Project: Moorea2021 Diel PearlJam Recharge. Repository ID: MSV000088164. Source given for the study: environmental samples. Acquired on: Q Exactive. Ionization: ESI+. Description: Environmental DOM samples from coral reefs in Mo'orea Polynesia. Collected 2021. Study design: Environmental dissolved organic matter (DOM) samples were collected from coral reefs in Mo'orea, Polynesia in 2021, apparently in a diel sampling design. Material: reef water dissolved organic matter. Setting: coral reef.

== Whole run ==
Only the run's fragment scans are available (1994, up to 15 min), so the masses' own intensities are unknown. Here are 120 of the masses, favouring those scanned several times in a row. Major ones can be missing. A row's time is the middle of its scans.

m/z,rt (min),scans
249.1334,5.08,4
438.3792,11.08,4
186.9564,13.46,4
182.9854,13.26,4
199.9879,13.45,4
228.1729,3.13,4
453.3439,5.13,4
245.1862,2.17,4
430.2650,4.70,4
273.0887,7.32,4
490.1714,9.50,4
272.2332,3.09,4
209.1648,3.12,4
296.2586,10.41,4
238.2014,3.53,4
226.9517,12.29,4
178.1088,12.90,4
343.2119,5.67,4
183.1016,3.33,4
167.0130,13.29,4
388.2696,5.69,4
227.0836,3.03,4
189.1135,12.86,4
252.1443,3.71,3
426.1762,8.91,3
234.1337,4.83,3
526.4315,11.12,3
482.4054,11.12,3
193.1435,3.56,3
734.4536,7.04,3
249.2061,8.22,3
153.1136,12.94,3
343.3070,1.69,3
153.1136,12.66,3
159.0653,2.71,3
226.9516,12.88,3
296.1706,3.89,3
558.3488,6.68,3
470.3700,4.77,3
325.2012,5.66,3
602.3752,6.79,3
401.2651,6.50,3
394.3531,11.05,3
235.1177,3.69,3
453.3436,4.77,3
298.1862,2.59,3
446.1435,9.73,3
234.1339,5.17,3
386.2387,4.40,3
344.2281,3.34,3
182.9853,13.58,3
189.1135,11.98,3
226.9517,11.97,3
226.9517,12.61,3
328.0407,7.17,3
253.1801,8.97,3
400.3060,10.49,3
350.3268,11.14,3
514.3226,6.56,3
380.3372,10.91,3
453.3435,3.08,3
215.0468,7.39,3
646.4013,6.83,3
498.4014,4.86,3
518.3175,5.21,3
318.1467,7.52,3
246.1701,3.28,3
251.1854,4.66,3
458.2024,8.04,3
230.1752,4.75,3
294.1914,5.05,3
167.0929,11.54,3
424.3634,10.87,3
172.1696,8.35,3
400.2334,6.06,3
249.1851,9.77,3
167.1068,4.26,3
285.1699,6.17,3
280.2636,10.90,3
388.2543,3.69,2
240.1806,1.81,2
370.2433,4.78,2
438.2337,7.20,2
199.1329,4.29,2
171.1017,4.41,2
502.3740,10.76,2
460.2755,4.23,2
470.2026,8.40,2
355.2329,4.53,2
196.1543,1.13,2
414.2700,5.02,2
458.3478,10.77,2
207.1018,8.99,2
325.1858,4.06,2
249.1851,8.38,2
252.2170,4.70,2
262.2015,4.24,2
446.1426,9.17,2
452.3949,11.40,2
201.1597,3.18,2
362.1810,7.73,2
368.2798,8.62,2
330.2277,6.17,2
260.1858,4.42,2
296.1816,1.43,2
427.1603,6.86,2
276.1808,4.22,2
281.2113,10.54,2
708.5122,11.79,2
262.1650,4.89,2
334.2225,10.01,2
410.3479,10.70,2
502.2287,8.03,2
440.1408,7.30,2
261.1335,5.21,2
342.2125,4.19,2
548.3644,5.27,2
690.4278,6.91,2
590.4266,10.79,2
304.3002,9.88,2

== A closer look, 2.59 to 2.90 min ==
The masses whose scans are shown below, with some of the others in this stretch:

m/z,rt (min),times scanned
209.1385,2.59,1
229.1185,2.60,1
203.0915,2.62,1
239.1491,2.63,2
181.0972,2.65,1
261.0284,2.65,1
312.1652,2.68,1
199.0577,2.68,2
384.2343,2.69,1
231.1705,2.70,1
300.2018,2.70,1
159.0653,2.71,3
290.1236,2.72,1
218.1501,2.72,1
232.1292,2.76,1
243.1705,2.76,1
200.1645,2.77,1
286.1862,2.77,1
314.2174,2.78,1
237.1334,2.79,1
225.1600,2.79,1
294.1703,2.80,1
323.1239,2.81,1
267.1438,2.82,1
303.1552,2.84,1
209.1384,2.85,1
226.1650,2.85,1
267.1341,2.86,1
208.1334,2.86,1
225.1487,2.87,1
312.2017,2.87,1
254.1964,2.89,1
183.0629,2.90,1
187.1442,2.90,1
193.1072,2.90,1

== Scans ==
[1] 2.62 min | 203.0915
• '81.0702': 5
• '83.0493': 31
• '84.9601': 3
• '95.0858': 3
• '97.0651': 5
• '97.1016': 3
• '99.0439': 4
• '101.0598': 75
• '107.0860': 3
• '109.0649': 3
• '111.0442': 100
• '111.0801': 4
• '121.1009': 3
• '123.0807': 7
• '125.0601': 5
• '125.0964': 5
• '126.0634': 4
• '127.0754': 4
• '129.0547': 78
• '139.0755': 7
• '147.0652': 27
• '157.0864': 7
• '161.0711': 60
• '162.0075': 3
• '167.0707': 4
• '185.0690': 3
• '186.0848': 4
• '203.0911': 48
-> The ion is C9H15O5+. Confidence 1.00.
Annotated peaks:
203.0911: C9H15O5+ (precursor)
167.0707: C9H11O3+
157.0864: C8H13O3+
147.0652: C6H11O4+
139.0755: C8H11O2+
129.0547: C6H9O3+
125.0964: C8H13O+
125.0601: C7H9O2+
123.0807: C8H11O+
111.0442: C6H7O2+
101.0598: C5H9O2+
99.0439: C5H7O2+
97.0651: C6H9O+
83.0493: C5H7O+
81.0702: C6H9+

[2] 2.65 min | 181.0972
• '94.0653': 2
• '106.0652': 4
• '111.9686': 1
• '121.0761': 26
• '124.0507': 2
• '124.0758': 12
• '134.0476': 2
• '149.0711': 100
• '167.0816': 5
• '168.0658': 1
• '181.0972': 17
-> The ion is C9H13N2O2+. Confidence 1.00.
Annotated peaks:
181.0972: C9H13N2O2+ (precursor)
167.0816: C8H11N2O2+
149.0711: C8H9N2O+
124.0758: C7H10NO+
121.0761: C7H9N2+
106.0652: C7H8N+

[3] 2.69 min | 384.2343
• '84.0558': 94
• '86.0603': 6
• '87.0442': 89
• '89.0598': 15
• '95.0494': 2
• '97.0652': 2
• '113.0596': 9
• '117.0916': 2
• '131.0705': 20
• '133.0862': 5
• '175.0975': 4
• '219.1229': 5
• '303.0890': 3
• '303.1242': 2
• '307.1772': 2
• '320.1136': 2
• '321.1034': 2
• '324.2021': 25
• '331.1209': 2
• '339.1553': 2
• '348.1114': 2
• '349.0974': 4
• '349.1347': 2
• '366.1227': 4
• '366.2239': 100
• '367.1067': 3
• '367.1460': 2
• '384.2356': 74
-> Losses from the precursor: H2O to 366.2239. By mass alone: 133.0862 C6H13O3+, 131.0705 C6H11O3+, 113.0596 C6H9O2+, 89.0598 C4H9O2+, 87.0442 C4H7O2+, 86.0603 C4H8NO+, 84.0558 C3H6N3+. Often a marker: 89.0598 (polyethylene glycol unit); isomers are possible. Candidate ion formulas, none certain: C15H34N3O8+ 0.16. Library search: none.

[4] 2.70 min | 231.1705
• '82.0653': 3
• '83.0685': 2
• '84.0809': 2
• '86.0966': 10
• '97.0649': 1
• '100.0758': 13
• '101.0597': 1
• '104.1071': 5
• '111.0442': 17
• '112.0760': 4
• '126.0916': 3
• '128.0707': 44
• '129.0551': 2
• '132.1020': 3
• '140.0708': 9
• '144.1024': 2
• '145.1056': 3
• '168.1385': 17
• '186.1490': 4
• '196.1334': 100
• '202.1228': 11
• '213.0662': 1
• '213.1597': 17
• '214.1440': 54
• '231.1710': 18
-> Likely formula C11H22N2O3 ([M+H]+, ion C11H23N2O3+). Confidence 0.70. Likely class: Fatty Acyls.
Annotated peaks:
231.1710: C11H23N2O3+ (precursor)
214.1440: C11H20NO3+
213.1597: C11H21N2O2+
196.1334: C11H18NO2+
168.1385: C10H18NO+
128.0707: C6H10NO2+
112.0760: C6H10NO+
111.0442: C6H7O2+
104.1071: C5H14NO+
100.0758: C5H10NO+
86.0966: C5H12N+
Chance of each structure for C11H22N2O3 [M+H]+:
NC(=O)CCCCC(=O)NCCCCCO (in silico): 0.14
other: 0.86

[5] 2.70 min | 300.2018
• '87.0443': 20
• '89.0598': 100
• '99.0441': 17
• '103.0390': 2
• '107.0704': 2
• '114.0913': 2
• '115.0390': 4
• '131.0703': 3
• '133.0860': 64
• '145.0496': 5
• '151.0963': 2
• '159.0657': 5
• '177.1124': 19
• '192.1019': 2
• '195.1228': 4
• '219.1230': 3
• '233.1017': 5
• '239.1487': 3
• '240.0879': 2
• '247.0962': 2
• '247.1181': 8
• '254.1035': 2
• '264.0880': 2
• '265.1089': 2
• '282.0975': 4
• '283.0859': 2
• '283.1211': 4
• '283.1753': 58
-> C12H26O7, seen as [M+NH4]+; assigned to Hexaethylene glycol, OCCOCCOCCOCCOCCOCCO. Confidence 0.92. Likely class: Organooxygen compounds.
Annotated peaks:
283.1753: C12H27O7+
159.0657: C7H11O4+
145.0496: C6H9O4+
133.0860: C6H13O3+ (*CCOCCOCCO)
115.0390: C5H7O3+
99.0441: C5H7O2+
89.0598: C4H9O2+ (*CCOCCO)
87.0443: C4H7O2+
Chance of each structure for C12H26O7 [M+NH4]+:
Hexaethylene glycol, OCCOCCOCCOCCOCCOCCO: 0.92
other: 0.08

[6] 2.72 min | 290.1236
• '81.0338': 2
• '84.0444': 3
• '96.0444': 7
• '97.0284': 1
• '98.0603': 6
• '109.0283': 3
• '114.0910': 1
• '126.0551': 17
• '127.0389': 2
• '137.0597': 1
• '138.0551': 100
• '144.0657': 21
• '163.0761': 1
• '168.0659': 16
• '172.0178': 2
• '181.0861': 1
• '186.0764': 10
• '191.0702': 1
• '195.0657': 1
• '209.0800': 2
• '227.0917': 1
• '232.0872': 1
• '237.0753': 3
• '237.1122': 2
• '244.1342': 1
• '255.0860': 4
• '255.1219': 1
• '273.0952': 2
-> The ion is C12H20NO7+. Confidence 1.00.
Annotated peaks:
186.0764: C8H12NO4+
168.0659: C8H10NO3+
144.0657: C6H10NO3+
138.0551: C7H8NO2+
126.0551: C6H8NO2+
98.0603: C5H8NO+
96.0444: C5H6NO+

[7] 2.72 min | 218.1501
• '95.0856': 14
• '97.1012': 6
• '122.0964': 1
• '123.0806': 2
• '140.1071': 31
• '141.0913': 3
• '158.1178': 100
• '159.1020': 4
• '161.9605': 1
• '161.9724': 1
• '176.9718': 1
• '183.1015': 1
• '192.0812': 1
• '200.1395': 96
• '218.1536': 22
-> The ion is C9H20N3O3+. Confidence 0.98.
Annotated peaks:
200.1395: C9H18N3O2+
158.1178: C8H16NO2+
140.1071: C8H14NO+
97.1012: C7H13+
95.0856: C7H11+

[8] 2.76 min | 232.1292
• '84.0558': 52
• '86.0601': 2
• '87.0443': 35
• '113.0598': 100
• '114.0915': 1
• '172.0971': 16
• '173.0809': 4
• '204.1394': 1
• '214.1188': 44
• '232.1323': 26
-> Tentative composition C9H18N3O4+. Confidence 0.84.
Annotated peaks:
214.1188: C9H16N3O3+
172.0971: C8H14NO3+
113.0598: C6H9O2+
87.0443: C4H7O2+
84.0558: C3H6N3+

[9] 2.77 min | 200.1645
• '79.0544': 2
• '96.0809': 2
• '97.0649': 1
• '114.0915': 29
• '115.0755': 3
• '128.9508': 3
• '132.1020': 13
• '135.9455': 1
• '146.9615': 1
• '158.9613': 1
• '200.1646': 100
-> Likely formula C11H21NO2 ([M+H]+, ion C11H22NO2+). Confidence 0.94.
Annotated peaks:
200.1646: C11H22NO2+ (precursor)
132.1020: C6H14NO2+
115.0755: C6H11O2+
114.0915: C6H12NO+
97.0649: C6H9O+
96.0809: C6H10N+
79.0544: C6H7+
Chance of each structure for C11H21NO2 [M+H]+:
6-(cyclopentylamino)hexanoic acid, O=C(O)CCCCCNC1CCCC1: 0.14
cyclopentyl 6-aminohexanoate, NCCCCCC(=O)OC1CCCC1: 0.03
other: 0.83

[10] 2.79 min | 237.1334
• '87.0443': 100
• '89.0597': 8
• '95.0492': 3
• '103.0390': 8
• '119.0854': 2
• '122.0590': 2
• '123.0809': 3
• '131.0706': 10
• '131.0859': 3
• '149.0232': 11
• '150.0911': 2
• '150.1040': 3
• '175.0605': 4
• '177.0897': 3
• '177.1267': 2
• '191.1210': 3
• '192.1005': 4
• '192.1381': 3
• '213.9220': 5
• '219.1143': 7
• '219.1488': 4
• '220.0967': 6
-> Likely formula C10H20O6 ([M+H]+, ion C10H21O6+). Confidence 0.97.
Annotated peaks:
131.0706: C6H11O3+
103.0390: C4H7O3+
89.0597: C4H9O2+
87.0443: C4H7O2+
Chance of each structure for C10H20O6 [M+H]+:
2-[2-[2-(2-hydroxyethoxy)ethoxy]ethoxy]ethyl acetate, CC(=O)OCCOCCOCCOCCO (in silico): 0.18
other: 0.82

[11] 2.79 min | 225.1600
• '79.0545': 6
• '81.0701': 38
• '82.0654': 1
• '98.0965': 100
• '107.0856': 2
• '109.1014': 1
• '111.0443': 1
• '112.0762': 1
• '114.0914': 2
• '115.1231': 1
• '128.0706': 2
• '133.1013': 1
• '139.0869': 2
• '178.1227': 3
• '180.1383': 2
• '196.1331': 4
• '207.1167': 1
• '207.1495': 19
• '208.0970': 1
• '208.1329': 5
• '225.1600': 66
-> The ion is C12H21N2O2+. Confidence 1.00.
Annotated peaks:
225.1600: C12H21N2O2+ (precursor)
208.1329: C12H18NO2+
207.1495: C12H19N2O+
196.1331: C11H18NO2+
98.0965: C6H12N+
81.0701: C6H9+
79.0545: C6H7+

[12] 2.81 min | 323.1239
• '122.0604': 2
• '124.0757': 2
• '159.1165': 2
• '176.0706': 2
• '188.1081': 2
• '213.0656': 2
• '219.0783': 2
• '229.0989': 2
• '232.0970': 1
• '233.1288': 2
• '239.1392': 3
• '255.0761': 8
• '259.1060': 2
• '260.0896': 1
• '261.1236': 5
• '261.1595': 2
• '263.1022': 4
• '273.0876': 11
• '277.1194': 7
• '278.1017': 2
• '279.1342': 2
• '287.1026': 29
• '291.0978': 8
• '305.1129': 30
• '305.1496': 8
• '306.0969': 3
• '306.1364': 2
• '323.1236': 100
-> Likely formula C15H18N2O6 ([M+H]+, ion C15H19N2O6+). Confidence 0.89.
Annotated peaks:
323.1236: C15H19N2O6+ (precursor)
306.0969: C15H16NO6+
305.1129: C15H17N2O5+
291.0978: C14H15N2O5+
287.1026: C15H15N2O4+
279.1342: C14H19N2O4+
278.1017: C14H16NO5+
277.1194: C14H17N2O4+
273.0876: C14H13N2O4+
263.1022: C13H15N2O4+
261.1236: C14H17N2O3+
255.0761: C14H11N2O3+
239.1392: C12H19N2O3+
233.1288: C13H17N2O2+
232.0970: C13H14NO3+
213.0656: C12H9N2O2+
188.1081: C12H14NO+
176.0706: C10H10NO2+
159.1165: C12H15+
124.0757: C7H10NO+
122.0604: C7H8NO+

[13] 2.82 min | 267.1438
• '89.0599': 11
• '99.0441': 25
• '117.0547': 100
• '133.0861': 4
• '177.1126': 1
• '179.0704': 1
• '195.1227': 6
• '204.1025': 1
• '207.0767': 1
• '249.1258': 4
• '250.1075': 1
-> Likely formula C11H22O7 ([M+H]+, ion C11H23O7+). Confidence 0.99. Likely class: Carboxylic acids and derivatives.
Annotated peaks:
195.1227: C8H19O5+
133.0861: C6H13O3+
117.0547: C5H9O3+
99.0441: C5H7O2+
89.0599: C4H9O2+
Chance of each structure for C11H22O7 [M+H]+:
O=C(CCO)OCCOCCOCCOCCO (in silico): 0.15
O=C(O)CCOCCOCCOCCOCCO (in silico): 0.05
other: 0.80

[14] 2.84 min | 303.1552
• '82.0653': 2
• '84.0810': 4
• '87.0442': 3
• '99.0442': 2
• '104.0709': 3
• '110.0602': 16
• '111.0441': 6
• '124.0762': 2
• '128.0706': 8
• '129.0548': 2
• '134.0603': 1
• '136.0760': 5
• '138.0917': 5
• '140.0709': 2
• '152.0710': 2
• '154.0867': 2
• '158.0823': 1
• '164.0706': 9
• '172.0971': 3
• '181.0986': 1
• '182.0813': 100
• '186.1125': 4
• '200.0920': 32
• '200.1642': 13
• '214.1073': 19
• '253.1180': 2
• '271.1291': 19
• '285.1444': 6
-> Likely formula C13H22N2O6 ([M+H]+, ion C13H23N2O6+). A better scan would help confirm this. Confidence 0.78.
Annotated peaks:
285.1444: C13H21N2O5+
271.1291: C12H19N2O5+
214.1073: C10H16NO4+
200.1642: C11H22NO2+
200.0920: C9H14NO4+
186.1125: C9H16NO3+
182.0813: C9H12NO3+
164.0706: C9H10NO2+
138.0917: C8H12NO+
136.0760: C8H10NO+
128.0706: C6H10NO2+
111.0441: C6H7O2+
110.0602: C6H8NO+

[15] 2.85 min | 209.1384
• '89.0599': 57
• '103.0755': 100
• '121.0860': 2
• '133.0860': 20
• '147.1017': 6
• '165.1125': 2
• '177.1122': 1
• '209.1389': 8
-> The ion is C9H21O5+. Confidence 1.00. Likely class: Organooxygen compounds.
Annotated peaks:
209.1389: C9H21O5+ (precursor)
147.1017: C7H15O3+
133.0860: C6H13O3+
103.0755: C5H11O2+
89.0599: C4H9O2+

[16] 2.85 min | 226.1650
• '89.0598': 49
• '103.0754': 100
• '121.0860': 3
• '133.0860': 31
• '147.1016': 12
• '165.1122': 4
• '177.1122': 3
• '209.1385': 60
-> [M+NH4]+ of C9H20O5, probably COCCOCCOCCOCCO. Confidence 0.81. Likely class: Organooxygen compounds.
Annotated peaks:
209.1385: C9H21O5+
165.1122: C7H17O4+
147.1016: C7H15O3+ (*CCOCCOCCOC)
133.0860: C6H13O3+
103.0754: C5H11O2+ (*CCOCCOC)
89.0598: C4H9O2+
Chance of each structure for C9H20O5 [M+NH4]+:
COCCOCCOCCOCCO: 0.81
other: 0.19

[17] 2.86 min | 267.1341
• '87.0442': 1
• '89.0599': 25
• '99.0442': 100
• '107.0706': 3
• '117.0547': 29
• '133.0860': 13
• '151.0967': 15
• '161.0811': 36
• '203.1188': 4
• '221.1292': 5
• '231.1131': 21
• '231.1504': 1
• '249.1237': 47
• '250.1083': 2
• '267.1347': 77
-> The ion is C13H19N2O4+. Confidence 0.92.
Annotated peaks:
267.1347: C13H19N2O4+ (precursor)
249.1237: C13H17N2O3+
231.1131: C13H15N2O2+
221.1292: C12H17N2O2+
161.0811: C7H13O4+
151.0967: C6H15O4+
133.0860: C6H13O3+
117.0547: C5H9O3+
99.0442: C5H7O2+
89.0599: C4H9O2+

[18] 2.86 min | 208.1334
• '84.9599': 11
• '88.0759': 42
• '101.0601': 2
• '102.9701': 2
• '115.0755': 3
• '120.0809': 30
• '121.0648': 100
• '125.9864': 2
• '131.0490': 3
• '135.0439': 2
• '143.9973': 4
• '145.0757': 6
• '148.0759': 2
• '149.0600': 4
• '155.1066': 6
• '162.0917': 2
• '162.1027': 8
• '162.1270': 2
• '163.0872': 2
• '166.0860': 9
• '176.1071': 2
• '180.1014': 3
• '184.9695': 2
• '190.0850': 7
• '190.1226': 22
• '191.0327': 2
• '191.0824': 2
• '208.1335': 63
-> The ion is C12H18NO2+. Confidence 1.00.
Annotated peaks:
208.1335: C12H18NO2+ (precursor)
190.1226: C12H16NO+
166.0860: C9H12NO2+
155.1066: C9H15O2+
149.0600: C9H9O2+
121.0648: C8H9O+
120.0809: C8H10N+
88.0759: C4H10NO+

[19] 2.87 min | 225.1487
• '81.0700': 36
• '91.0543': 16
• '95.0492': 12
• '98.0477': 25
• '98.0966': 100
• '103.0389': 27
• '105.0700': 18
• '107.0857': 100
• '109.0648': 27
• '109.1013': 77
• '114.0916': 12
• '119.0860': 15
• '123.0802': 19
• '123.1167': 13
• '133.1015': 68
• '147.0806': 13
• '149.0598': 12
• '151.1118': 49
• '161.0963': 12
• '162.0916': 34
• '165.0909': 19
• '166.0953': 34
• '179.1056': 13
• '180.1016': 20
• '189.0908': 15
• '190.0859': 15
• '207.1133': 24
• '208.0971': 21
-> The ion is C13H21O3+. Confidence 1.00.
Annotated peaks:
165.0909: C10H13O2+
161.0963: C11H13O+
151.1118: C10H15O+
147.0806: C10H11O+
133.1015: C10H13+
123.1167: C9H15+
123.0802: C8H11O+
119.0860: C9H11+
109.1013: C8H13+
109.0648: C7H9O+
107.0857: C8H11+
105.0700: C8H9+
103.0389: C4H7O3+
95.0492: C6H7O+
91.0543: C7H7+
81.0700: C6H9+
Chance of each structure for C13H20O3 [M+H]+:
Methyl jasmonate, CCC=CCC1C(=O)CCC1CC(=O)OC: 0.24
CCOC(=O)C1OC1C1CCC(C)=CC1C: 0.13
methyl 2-[2-(3-methylbutylidene)-3-oxocyclopentyl]acetate, COC(=O)CC1CCC(=O)C1=CCC(C)C: 0.12
CCOC(=O)C1C(C)=CC(=O)CC1C(C)C: 0.08
other: 0.43

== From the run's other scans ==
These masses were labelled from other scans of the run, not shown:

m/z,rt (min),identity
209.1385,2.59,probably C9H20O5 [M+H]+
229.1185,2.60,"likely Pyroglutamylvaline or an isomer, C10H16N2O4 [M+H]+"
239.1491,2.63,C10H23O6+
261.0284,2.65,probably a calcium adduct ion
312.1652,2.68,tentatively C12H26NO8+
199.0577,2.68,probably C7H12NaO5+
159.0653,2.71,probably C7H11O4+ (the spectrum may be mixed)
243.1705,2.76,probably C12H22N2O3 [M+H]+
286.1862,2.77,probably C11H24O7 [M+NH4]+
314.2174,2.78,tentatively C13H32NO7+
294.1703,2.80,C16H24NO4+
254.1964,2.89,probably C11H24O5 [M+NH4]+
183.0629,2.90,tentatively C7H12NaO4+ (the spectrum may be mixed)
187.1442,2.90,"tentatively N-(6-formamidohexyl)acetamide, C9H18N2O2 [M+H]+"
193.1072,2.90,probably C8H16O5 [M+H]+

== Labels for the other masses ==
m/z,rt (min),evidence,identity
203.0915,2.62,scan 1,C9H15O5+
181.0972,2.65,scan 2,C9H13N2O2+
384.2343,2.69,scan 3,unlabelled
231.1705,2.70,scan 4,probably C11H22N2O3 [M+H]+
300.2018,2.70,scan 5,"Hexaethylene glycol, C12H26O7 [M+NH4]+, usually a lab contaminant"
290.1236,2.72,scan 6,C12H20NO7+
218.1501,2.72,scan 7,C9H20N3O3+
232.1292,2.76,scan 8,tentatively C9H18N3O4+
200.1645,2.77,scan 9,probably C11H21NO2 [M+H]+
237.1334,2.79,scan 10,probably C10H20O6 [M+H]+
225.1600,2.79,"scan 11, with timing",probably [M+H-H2O]+ of the molecule that gives 243.1705 (C12H22N2O3)
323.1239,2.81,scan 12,probably C15H18N2O6 [M+H]+
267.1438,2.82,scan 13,probably C11H22O7 [M+H]+
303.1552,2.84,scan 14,probably C13H22N2O6 [M+H]+
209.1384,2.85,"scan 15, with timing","probably [M+H]+ of the molecule that gives 226.1650 (likely COCCOCCOCCOCCO), usually a lab contaminant"
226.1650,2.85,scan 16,"likely COCCOCCOCCOCCO, C9H20O5 [M+NH4]+, usually a lab contaminant"
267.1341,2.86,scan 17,C13H19N2O4+
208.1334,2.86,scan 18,C12H18NO2+
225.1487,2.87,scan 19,C13H21O3+
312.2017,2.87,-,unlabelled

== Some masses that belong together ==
- At 2.76 min, 2 masses probably come from one molecule, C12H22N2O3: 243.1705 [M+H]+ and 225.1600 [M+H-H2O]+.
- At 2.85 min, 2 masses probably come from one molecule, likely COCCOCCOCCOCCO (C9H20O5), usually a lab contaminant: 226.1650 [M+NH4]+ and 209.1384 [M+H]+.